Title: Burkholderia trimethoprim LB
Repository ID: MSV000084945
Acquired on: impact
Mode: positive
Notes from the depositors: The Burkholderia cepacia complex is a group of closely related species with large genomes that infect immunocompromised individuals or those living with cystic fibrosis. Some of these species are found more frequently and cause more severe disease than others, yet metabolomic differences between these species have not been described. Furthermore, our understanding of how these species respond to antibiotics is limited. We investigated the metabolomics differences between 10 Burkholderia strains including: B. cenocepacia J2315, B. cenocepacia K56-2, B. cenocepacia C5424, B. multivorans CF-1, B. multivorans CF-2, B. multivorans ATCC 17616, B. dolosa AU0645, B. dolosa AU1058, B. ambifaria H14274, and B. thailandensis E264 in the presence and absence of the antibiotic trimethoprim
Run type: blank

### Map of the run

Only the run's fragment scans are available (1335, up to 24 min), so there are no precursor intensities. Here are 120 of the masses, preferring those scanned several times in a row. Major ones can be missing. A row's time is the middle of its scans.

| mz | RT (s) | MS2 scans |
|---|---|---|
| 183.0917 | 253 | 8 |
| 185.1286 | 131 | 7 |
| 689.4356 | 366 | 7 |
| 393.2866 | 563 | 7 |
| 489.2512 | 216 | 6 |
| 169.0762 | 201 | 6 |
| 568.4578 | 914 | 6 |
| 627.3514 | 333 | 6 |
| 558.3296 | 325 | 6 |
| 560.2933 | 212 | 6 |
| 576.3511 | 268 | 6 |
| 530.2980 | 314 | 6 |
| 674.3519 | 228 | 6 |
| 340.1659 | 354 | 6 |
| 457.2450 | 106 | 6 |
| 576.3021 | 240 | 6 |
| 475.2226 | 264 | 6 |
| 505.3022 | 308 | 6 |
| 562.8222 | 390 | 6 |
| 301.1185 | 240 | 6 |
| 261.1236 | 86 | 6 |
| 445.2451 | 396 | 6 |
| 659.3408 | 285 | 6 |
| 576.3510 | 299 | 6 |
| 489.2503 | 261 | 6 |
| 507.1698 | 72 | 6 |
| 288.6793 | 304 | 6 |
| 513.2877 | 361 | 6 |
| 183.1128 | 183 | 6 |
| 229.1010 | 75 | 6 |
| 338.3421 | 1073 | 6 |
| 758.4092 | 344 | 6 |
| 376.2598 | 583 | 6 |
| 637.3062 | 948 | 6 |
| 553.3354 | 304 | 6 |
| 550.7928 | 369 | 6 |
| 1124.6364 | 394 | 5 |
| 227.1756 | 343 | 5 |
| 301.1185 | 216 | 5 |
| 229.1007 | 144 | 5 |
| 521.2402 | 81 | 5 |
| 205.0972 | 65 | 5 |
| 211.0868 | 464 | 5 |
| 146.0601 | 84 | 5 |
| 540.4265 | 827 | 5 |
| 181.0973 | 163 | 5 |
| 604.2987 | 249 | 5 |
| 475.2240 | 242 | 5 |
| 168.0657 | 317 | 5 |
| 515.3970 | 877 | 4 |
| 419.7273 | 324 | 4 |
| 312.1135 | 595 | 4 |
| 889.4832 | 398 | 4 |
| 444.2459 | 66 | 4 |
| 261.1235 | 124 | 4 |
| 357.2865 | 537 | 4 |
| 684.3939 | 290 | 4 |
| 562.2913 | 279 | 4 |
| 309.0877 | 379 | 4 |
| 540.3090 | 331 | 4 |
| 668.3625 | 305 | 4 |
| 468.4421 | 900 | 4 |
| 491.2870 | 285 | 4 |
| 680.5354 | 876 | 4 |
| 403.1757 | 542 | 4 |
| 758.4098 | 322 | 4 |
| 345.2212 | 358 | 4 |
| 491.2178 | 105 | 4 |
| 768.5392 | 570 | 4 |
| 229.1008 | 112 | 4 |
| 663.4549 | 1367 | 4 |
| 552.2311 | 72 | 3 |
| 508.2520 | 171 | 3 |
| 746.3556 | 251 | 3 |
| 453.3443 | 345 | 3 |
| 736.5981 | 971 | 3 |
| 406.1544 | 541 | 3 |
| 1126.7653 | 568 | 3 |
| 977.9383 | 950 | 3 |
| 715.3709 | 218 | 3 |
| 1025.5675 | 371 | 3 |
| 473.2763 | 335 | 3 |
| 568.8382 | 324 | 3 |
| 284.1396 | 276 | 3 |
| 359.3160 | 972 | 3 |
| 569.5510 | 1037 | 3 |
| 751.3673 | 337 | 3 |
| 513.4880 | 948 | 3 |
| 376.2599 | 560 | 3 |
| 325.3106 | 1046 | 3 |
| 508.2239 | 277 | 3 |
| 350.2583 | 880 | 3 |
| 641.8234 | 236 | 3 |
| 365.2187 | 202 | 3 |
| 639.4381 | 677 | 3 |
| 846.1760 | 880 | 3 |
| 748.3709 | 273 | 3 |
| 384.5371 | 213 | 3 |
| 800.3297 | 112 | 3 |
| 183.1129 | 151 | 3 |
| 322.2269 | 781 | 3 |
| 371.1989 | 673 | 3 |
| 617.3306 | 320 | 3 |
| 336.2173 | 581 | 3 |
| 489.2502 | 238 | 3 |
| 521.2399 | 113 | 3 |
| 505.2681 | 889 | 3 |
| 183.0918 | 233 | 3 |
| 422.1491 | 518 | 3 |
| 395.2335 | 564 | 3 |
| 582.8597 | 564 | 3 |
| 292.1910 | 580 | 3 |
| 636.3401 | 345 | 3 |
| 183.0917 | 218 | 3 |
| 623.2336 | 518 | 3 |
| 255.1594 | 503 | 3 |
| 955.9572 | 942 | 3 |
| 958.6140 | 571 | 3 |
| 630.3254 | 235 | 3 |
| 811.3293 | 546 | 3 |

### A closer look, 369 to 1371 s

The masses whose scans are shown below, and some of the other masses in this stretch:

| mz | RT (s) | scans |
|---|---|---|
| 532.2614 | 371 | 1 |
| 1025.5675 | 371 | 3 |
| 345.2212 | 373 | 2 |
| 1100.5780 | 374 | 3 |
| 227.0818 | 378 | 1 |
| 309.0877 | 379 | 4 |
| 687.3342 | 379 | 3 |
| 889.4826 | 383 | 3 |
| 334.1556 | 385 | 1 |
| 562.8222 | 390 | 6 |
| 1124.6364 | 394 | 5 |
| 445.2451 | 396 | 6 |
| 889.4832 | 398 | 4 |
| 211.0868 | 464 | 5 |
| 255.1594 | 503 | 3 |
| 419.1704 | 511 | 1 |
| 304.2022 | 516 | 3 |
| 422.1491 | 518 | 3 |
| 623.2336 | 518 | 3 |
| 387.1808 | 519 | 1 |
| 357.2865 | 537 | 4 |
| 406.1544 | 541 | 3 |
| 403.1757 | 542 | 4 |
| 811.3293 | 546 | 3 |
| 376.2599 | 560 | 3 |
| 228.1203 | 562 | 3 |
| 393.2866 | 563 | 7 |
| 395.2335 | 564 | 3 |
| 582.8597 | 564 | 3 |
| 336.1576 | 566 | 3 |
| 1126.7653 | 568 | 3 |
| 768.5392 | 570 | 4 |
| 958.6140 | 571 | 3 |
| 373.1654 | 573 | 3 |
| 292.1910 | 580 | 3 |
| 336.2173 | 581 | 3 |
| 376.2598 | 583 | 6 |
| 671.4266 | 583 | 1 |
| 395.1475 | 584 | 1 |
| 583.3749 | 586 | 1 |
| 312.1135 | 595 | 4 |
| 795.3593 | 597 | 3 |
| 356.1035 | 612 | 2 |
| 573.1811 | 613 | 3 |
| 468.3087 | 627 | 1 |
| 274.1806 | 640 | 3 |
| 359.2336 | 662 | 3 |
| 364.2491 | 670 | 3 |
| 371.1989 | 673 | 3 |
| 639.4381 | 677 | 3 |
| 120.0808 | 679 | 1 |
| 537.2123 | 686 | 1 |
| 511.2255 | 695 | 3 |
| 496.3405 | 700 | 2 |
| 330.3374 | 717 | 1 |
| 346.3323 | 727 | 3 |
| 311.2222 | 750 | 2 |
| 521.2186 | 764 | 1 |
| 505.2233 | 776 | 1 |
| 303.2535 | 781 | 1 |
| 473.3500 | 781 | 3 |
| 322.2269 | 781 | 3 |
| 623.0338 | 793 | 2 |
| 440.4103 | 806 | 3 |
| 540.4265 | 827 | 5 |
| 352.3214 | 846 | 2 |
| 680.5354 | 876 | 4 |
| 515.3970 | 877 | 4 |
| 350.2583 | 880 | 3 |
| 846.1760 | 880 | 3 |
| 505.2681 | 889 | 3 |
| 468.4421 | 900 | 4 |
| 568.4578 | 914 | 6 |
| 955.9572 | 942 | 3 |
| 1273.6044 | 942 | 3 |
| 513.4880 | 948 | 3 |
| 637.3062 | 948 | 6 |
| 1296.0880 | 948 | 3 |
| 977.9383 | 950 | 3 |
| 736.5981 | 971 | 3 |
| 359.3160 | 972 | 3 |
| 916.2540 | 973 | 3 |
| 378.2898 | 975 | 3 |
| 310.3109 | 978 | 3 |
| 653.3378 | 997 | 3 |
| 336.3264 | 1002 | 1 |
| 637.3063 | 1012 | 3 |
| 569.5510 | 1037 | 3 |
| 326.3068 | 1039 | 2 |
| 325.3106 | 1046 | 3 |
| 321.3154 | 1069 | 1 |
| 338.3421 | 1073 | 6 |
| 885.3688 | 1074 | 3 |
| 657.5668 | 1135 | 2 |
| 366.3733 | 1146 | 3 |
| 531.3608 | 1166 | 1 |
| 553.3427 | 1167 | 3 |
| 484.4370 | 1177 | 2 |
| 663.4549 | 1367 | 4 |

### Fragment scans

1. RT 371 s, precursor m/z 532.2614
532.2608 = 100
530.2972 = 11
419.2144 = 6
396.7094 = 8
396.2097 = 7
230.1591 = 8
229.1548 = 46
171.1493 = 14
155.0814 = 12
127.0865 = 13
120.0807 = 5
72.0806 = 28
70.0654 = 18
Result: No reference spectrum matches. No confident formula. Small ions: 171.1493 C9H19N2O+, 155.0814 C7H11N2O2+, 127.0865 C6H11N2O+, 72.0806 C4H10N+, 70.0654 C4H8N+.

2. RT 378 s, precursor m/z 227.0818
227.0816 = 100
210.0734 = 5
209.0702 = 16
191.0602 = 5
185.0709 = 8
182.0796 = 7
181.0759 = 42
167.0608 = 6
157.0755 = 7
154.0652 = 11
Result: Likely formula C13H10N2O2 ([M+H]+, ion C13H11N2O2+).
Possible structures for C13H10N2O2 [M+H]+ (probability): 0.46 Sphecoline G, CC(=O)c1nc(O)cc2c1[nH]c1ccccc12; 0.07 4-methyl-1,10-dihydro-1,10-phenanthroline-2,9-dione, Cc1cc(=O)[nH]c2c1ccc1ccc(=O)[nH]c12; 0.03 C=C(O)c1c[nH]c2c(=O)[nH]c3ccccc3c12; 0.03 CC(=O)c1cc(=O)[nH]c2[nH]c3ccccc3c12 (in silico); 0.41 something else

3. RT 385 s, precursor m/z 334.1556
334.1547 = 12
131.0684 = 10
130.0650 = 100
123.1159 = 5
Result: Likely formula C20H19N3O2 ([M+H]+, ion C20H20N3O2+).

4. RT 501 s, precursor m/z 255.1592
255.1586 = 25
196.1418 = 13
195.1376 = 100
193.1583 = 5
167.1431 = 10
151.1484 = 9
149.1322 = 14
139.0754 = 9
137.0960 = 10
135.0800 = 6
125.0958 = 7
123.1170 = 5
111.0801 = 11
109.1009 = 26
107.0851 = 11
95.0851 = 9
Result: Composition C14H23O4+; not identified further.

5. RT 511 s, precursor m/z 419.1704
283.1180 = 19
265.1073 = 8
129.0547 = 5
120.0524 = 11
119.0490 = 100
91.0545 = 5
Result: Likely formula C22H26O8 ([M+H]+, ion C22H27O8+).

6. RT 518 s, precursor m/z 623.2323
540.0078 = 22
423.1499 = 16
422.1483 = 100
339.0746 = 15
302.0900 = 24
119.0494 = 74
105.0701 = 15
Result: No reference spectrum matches. Tentative formulas, best first: C34H41O7P2+, score 0.54. The first would be C34H40O7P2 as [M+H]+. Under C34H41O7P2+: assigned ions: 119.0494 C8H7O+, 105.0701 C8H9+.

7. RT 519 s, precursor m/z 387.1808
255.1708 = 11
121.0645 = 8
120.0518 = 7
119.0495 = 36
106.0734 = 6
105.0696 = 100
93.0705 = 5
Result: Likely formula C22H26O6 ([M+H]+, ion C22H27O6+).
Possible structures for C22H26O6 [M+H]+ (probability): 0.51 Cc1ccc(C2OC3COC(c4ccc(C)cc4)OC3C(C(O)CO)O2)cc1; 0.05 Cc1ccc(C2OCC(C3OC(c4ccc(C)cc4)OC3C(O)CO)O2)cc1; 0.04 Cc1ccc(C2OCC(C(O)C(O)C3COC(c4ccc(C)cc4)O3)O2)cc1; 0.40 something else

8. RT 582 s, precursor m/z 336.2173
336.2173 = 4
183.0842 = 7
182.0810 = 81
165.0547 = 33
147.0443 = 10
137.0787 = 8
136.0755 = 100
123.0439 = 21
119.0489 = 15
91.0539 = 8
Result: Putatively C10:0 N-Acyl Tyrosine (C19H29NO4, [M+H]+): CCCCCCCCCC(=O)NC(Cc1ccc(O)cc1)C(=O)O

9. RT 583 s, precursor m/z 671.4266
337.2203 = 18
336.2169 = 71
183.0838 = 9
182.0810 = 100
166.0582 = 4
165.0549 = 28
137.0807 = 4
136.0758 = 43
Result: Comes out with scan 8, and together they fit one molecule, C19H29NO4, as [M+H]+ there and [2M+H]+ here. That would make the ion C38H59N2O8+.

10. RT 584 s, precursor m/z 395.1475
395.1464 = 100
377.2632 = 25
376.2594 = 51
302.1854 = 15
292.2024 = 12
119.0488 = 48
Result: Tentative composition C21H24NaO6+. Another ion of the same compound would help confirm this.

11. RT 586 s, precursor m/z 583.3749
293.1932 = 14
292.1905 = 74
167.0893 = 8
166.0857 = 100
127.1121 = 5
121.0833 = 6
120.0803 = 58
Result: Assigned ions: 292.1905 C17H26NO3+, 166.0857 C9H12NO2+, 127.1121 C8H15O+, 120.0803 C8H10N+. Composition C34H51N2O6+; not identified further.

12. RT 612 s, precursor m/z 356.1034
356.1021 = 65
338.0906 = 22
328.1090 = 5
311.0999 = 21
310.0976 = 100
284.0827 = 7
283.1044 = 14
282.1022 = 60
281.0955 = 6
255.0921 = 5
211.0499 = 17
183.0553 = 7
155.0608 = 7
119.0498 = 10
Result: Peaks explained: 310.0976 C20H12N3O+, 282.1022 C19H12N3+, 211.0499 C12H7N2O2+, 183.0553 C11H7N2O+, 155.0608 C10H7N2+, 119.0498 C8H7O+. Likely formula C21H13N3O3 ([M+H]+, ion C21H14N3O3+).
Possible structures for C21H13N3O3 [M+H]+ (probability): 0.43 Pityriacitrin B, O=C(O)c1cc2c([nH]c3ccccc32)c(C(=O)c2c[nH]c3ccccc23)n1; 0.10 O=C(O)c1cc2c([nH]c3ccccc32)c(=O)c(-c2c[nH]c3ccccc23)n1; 0.47 something else

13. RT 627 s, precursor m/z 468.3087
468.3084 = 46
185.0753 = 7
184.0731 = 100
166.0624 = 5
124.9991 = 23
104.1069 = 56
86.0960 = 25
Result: Level 3: LPC 14:0 | C22H46NO7P | [M+H]+.

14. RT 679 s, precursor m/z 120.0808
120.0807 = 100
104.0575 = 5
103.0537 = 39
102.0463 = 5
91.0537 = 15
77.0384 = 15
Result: Assigned ions: 103.0537 C8H7+, 91.0537 C7H7+, 77.0384 C6H5+. Composition C8H10N+; not identified further. May be an in-source fragment.

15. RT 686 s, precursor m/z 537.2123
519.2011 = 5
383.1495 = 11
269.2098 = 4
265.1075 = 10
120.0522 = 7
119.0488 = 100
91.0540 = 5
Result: The ion is best explained as C30H33O9+.

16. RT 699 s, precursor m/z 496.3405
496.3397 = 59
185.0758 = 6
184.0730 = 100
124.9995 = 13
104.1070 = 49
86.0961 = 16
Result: [M+H]+ of LPC 16:0, C24H50NO7P (rule-based lipid annotation). The spectrum gives chain length, not branching or attachment site.

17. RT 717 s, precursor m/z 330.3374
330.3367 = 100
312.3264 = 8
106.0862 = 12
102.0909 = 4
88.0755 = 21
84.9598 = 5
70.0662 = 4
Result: Composition C20H44NO2+; not identified further.

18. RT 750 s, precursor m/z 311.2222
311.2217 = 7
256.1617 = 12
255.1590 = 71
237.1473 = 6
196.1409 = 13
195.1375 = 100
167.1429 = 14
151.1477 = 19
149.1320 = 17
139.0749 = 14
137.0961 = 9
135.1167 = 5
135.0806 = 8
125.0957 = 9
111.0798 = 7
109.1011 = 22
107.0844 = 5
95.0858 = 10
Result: Fragments: 255.1590 C14H23O4+, 195.1375 C12H19O2+, 151.1477 C11H19+, 149.1320 C11H17+, 139.0749 C8H11O2+, 109.1011 C8H13+. Likely formula C18H30O4 ([M+H]+, ion C18H31O4+).

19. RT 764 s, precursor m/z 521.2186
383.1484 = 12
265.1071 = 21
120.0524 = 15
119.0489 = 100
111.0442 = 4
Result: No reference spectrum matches. Tentative formulas, best first: C31H29N4O4+, score 0.17.

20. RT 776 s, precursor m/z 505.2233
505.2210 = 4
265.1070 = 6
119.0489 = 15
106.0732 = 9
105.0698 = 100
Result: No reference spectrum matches. Tentative formulas, best first: C18H37N2O14+, score 0.21. Small ions: 105.0698 C8H9+.

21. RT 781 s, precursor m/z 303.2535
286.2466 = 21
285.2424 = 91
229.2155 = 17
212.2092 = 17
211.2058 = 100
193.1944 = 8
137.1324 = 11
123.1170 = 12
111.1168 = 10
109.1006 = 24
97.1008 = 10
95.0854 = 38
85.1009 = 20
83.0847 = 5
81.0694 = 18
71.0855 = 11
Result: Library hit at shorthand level: MG 14:0 | C17H34O4 | [M+H]+. Branching and the place of the chain on the backbone are not determined.

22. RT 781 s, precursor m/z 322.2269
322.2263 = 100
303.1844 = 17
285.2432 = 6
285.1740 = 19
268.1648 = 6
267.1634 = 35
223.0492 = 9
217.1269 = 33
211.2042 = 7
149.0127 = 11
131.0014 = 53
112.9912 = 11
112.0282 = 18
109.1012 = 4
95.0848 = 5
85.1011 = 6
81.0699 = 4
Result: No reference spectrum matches. No confident formula. Small ions: 109.1012 C8H13+, 95.0848 C7H11+, 85.1011 C6H13+, 81.0699 C6H9+.

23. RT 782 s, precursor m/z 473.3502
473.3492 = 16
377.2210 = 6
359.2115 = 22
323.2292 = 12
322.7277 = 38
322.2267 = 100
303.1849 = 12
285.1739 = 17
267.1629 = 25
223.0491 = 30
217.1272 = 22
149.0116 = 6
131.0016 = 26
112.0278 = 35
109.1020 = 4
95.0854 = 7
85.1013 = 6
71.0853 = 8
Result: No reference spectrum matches. No confident formula. Small ions: 95.0854 C7H11+, 85.1013 C6H13+, 71.0853 C5H11+.

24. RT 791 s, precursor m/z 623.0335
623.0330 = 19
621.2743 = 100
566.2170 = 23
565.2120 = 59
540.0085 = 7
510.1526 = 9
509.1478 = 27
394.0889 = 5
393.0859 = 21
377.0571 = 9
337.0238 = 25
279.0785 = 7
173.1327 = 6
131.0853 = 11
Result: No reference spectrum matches. No confident formula. Small ions: 173.1327 C13H17+, 131.0853 C10H11+.

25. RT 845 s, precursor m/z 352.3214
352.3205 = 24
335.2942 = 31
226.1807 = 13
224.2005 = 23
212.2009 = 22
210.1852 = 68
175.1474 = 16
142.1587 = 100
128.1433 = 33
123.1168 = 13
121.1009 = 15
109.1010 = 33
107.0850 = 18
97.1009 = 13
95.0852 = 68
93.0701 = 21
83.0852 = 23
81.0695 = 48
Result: Composition C22H42NO2+; not identified further.

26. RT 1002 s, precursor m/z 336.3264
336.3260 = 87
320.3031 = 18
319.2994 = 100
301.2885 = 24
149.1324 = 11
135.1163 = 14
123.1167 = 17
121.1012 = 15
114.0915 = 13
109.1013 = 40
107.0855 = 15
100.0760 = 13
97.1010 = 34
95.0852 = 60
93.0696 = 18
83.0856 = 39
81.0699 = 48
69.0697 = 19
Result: Fragments: 319.2994 C22H39O+, 95.0852 C7H11+, 81.0699 C6H9+. Likely formula C22H41NO ([M+H]+, ion C22H42NO+).

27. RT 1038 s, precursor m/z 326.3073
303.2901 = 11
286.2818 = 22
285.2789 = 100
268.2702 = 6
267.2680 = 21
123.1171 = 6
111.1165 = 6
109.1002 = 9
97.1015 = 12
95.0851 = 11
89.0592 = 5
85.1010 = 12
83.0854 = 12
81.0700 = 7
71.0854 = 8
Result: Assigned ions: 285.2789 C18H37O2+, 267.2680 C18H35O+, 97.1015 C7H13+, 95.0851 C7H11+, 85.1010 C6H13+, 83.0854 C6H11+. Composition C20H40NO2+; not identified further.

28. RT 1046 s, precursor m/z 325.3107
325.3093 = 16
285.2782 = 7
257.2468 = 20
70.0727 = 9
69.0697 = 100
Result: Likely formula C21H40O2 ([M+H]+, ion C21H41O2+).
Possible structures for C21H40O2 [M+H]+ (probability): 0.23 3-Methyl-3-butenyl hexadecanoate, C=C(C)CCOC(=O)CCCCCCCCCCCCCCC; 0.04 2-methylbut-1-enyl hexadecanoate, CCCCCCCCCCCCCCCC(=O)OC=C(C)CC; 0.73 something else

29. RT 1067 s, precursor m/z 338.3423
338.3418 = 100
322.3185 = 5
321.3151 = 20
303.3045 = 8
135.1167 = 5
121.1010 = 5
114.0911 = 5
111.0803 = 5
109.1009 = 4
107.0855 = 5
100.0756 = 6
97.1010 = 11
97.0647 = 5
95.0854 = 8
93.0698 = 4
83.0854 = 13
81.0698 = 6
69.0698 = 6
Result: Assigned ions: 321.3151 C22H41O+, 303.3045 C22H39+, 100.0756 C5H10NO+, 97.1010 C7H13+, 95.0854 C7H11+, 83.0854 C6H11+. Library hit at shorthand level: FA 22:1 amide | C22H43NO | [M+H]+. Double-bond position and branching are not determined.

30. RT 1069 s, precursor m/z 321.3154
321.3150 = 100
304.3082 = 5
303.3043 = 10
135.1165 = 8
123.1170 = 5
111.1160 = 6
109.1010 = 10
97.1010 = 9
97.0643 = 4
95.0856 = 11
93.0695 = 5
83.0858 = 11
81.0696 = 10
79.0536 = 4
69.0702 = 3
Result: Elutes with scan 29, and together they fit one molecule, C22H43NO, as [M+H]+ there and [M+H-NH3]+ here. So this ion is probably C22H41O+.

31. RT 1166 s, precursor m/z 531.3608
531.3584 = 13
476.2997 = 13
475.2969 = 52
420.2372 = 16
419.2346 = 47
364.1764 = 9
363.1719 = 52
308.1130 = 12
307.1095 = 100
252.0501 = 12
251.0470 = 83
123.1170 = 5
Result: Assigned ions: 475.2969 C28H44O4P+, 419.2346 C24H36O4P+, 363.1719 C20H28O4P+, 307.1095 C16H20O4P+, 251.0470 C12H12O4P+, 123.1170 C9H15+. Likely formula C32H51O4P ([M+H]+, ion C32H52O4P+). Likely class: Organic phosphoric acids and derivatives.
Possible structures for C32H51O4P [M+H]+ (probability): 0.16 CCCCOP(=O)(Oc1ccc(C(C)(C)C)cc1C(C)(C)C)Oc1ccc(C(C)(C)C)cc1C(C)(C)C (in silico); 0.84 something else

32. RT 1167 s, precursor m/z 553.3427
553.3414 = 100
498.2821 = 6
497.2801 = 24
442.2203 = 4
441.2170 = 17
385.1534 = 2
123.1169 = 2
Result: Comes out with scan 31, and together they fit one molecule, C32H51O4P, as [M+H]+ there and [M+Na]+ here. The ion is then C32H51NaO4P+.

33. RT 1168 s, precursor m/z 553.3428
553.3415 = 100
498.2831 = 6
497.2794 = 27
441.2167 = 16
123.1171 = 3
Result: Elutes with scan 31, and the two masses fit one molecule, C32H51O4P, as [M+H]+ there and [M+Na]+ here. That would make the ion C32H51NaO4P+.

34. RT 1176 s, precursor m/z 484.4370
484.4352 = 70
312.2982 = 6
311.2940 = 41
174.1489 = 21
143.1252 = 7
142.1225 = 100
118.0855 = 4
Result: Peaks explained: 311.2940 C20H39O2+, 142.1225 C8H16NO+. Tentative composition C29H58NO4+. Likely class: Fatty Acyls.

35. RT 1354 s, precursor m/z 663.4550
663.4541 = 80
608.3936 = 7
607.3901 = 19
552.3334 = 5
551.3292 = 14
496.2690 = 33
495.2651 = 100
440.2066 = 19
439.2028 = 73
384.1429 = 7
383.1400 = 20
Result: Neutral formula C42H63O4P ([M+H]+); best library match Tris(2,4-di-tert-butylphenyl)phosphate, SMILES CC(C)(C)c1ccc(OP(=O)(Oc2ccc(C(C)(C)C)cc2C(C)(C)C)Oc2ccc(C(C)(C)C)cc2C(C)(C)C)c(C(C)(C)C)c1.

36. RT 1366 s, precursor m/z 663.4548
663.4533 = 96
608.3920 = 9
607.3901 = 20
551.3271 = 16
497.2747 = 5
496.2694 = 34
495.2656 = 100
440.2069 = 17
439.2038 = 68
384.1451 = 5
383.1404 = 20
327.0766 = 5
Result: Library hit: Tris(2,4-di-tert-butylphenyl)phosphate; C42H63O4P; [M+H]+; CC(C)(C)c1ccc(OP(=O)(Oc2ccc(C(C)(C)C)cc2C(C)(C)C)Oc2ccc(C(C)(C)C)cc2C(C)(C)C)c(C(C)(C)C)c1.

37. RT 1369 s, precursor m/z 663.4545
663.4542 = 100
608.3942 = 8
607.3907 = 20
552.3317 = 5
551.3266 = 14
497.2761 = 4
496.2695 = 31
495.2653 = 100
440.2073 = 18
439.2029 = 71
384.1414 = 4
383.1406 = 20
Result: Level 2: Tris(2,4-di-tert-butylphenyl)phosphate | C42H63O4P | [M+H]+ | CC(C)(C)c1ccc(OP(=O)(Oc2ccc(C(C)(C)C)cc2C(C)(C)C)Oc2ccc(C(C)(C)C)cc2C(C)(C)C)c(C(C)(C)C)c1 Regioisomers cannot be ruled out by MS2.

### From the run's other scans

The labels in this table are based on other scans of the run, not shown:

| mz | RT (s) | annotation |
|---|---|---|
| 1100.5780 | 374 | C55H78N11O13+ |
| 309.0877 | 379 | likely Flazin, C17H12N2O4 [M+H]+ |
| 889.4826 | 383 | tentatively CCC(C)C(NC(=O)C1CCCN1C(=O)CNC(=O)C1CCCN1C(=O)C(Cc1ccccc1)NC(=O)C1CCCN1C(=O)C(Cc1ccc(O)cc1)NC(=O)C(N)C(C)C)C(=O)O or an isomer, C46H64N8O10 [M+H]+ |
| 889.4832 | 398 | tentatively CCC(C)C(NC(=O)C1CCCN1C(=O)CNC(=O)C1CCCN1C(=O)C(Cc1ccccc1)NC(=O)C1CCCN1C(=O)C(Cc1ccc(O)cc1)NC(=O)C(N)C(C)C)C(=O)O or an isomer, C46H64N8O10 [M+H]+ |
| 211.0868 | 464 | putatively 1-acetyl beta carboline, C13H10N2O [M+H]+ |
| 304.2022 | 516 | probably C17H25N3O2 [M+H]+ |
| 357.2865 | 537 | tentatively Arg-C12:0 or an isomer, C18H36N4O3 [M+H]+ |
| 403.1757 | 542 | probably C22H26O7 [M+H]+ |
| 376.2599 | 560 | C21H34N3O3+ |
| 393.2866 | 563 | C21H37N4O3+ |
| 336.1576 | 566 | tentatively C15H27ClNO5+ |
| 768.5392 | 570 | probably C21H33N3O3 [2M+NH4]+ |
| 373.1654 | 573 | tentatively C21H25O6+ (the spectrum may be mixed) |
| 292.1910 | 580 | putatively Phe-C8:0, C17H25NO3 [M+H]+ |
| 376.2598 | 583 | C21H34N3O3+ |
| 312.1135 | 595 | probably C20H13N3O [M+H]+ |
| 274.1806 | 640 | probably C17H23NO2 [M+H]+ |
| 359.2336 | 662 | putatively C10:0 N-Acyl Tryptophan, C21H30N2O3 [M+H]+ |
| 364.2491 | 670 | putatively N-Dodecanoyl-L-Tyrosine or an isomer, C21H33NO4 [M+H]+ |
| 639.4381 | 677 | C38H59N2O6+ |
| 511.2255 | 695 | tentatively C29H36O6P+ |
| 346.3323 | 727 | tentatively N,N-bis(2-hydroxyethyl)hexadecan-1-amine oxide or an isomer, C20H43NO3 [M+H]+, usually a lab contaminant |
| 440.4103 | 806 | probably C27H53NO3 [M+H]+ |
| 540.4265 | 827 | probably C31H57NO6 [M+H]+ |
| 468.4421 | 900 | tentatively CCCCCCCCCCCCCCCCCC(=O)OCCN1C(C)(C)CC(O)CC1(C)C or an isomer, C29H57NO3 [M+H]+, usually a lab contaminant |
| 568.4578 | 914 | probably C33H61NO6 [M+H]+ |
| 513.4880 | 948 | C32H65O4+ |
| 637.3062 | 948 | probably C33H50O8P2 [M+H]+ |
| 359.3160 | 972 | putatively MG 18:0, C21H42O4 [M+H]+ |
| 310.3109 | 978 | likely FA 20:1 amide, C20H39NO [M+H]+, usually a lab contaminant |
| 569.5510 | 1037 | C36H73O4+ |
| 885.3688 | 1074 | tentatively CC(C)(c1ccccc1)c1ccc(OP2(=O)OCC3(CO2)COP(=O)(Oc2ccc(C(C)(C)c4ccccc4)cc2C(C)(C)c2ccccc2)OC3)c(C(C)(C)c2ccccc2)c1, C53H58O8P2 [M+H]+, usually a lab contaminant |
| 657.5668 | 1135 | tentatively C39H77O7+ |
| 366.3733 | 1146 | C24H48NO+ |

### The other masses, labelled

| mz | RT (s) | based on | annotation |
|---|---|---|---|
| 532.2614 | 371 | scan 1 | unassigned |
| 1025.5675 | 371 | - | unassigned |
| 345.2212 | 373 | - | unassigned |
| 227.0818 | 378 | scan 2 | probably C13H10N2O2 [M+H]+ |
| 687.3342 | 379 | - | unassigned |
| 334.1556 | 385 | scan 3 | probably C20H19N3O2 [M+H]+ |
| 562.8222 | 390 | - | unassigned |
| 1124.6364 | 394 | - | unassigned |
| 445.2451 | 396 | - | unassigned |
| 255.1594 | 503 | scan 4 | C14H23O4+ |
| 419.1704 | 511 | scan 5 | probably C22H26O8 [M+H]+ |
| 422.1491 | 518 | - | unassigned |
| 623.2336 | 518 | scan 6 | unassigned |
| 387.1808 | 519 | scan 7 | probably C22H26O6 [M+H]+ |
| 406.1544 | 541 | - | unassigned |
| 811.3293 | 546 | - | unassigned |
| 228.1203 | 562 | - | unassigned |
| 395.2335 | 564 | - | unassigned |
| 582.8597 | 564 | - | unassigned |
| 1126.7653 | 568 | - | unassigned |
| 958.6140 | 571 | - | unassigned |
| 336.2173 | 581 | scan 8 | putatively C10:0 N-Acyl Tyrosine, C19H29NO4 [M+H]+ |
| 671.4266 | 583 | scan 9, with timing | probably [2M+H]+ of the molecule that gives 336.2173 (putatively C10:0 N-Acyl Tyrosine) |
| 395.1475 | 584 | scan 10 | tentatively C21H24NaO6+ |
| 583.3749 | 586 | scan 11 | C34H51N2O6+ |
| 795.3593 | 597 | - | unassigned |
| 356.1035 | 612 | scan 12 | probably C21H13N3O3 [M+H]+ |
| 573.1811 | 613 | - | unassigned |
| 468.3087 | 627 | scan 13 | LPC 14:0, C22H46NO7P [M+H]+ |
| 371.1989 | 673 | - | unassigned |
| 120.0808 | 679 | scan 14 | C8H10N+ |
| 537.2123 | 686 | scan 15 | C30H33O9+ |
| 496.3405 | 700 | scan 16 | LPC 16:0, C24H50NO7P [M+H]+ |
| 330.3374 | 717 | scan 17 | C20H44NO2+ |
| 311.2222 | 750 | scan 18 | probably C18H30O4 [M+H]+ |
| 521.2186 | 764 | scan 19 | unassigned |
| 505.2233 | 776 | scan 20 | unassigned |
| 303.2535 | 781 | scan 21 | putatively MG 14:0, C17H34O4 [M+H]+ |
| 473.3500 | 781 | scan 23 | unassigned |
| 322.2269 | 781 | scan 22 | unassigned |
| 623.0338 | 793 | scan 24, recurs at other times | unassigned (perhaps background, or a peak's tail) |
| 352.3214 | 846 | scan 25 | C22H42NO2+ |
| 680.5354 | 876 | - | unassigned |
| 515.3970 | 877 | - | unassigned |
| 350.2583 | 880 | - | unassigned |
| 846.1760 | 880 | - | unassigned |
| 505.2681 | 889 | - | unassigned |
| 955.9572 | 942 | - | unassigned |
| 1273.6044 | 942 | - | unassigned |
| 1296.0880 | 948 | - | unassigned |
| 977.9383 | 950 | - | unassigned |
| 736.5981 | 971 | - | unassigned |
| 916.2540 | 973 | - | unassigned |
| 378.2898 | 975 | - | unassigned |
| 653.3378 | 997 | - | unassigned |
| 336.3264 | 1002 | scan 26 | probably C22H41NO [M+H]+ |
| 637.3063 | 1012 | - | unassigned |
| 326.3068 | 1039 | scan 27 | C20H40NO2+ |
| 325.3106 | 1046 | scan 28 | probably C21H40O2 [M+H]+ |
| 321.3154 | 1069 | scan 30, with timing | probably [M+H-NH3]+ of the molecule that gives 338.3421 (putatively FA 22:1 amide), usually a lab contaminant |
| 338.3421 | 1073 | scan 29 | putatively FA 22:1 amide, C22H43NO [M+H]+, usually a lab contaminant |
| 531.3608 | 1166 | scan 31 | probably C32H51O4P [M+H]+ |
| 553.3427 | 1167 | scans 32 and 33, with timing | probably [M+Na]+ of the molecule that gives 531.3608 (C32H51O4P) |
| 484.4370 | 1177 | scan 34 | tentatively C29H58NO4+ |
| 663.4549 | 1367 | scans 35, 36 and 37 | putatively Tris(2,4-di-tert-butylphenyl)phosphate, C42H63O4P [M+H]+, usually a lab contaminant |

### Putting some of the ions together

- At 581 s, 2 masses probably come from one molecule, putatively C10:0 N-Acyl Tyrosine (C19H29NO4): 336.2173 [M+H]+ and 671.4266 [2M+H]+.
- At 1073 s, 2 masses probably come from one molecule, putatively FA 22:1 amide (C22H43NO), usually a lab contaminant: 338.3421 [M+H]+ and 321.3154 [M+H-NH3]+.
- At 1166 s, 2 masses probably come from one molecule, C32H51O4P: 531.3608 [M+H]+ and 553.3427 [M+Na]+.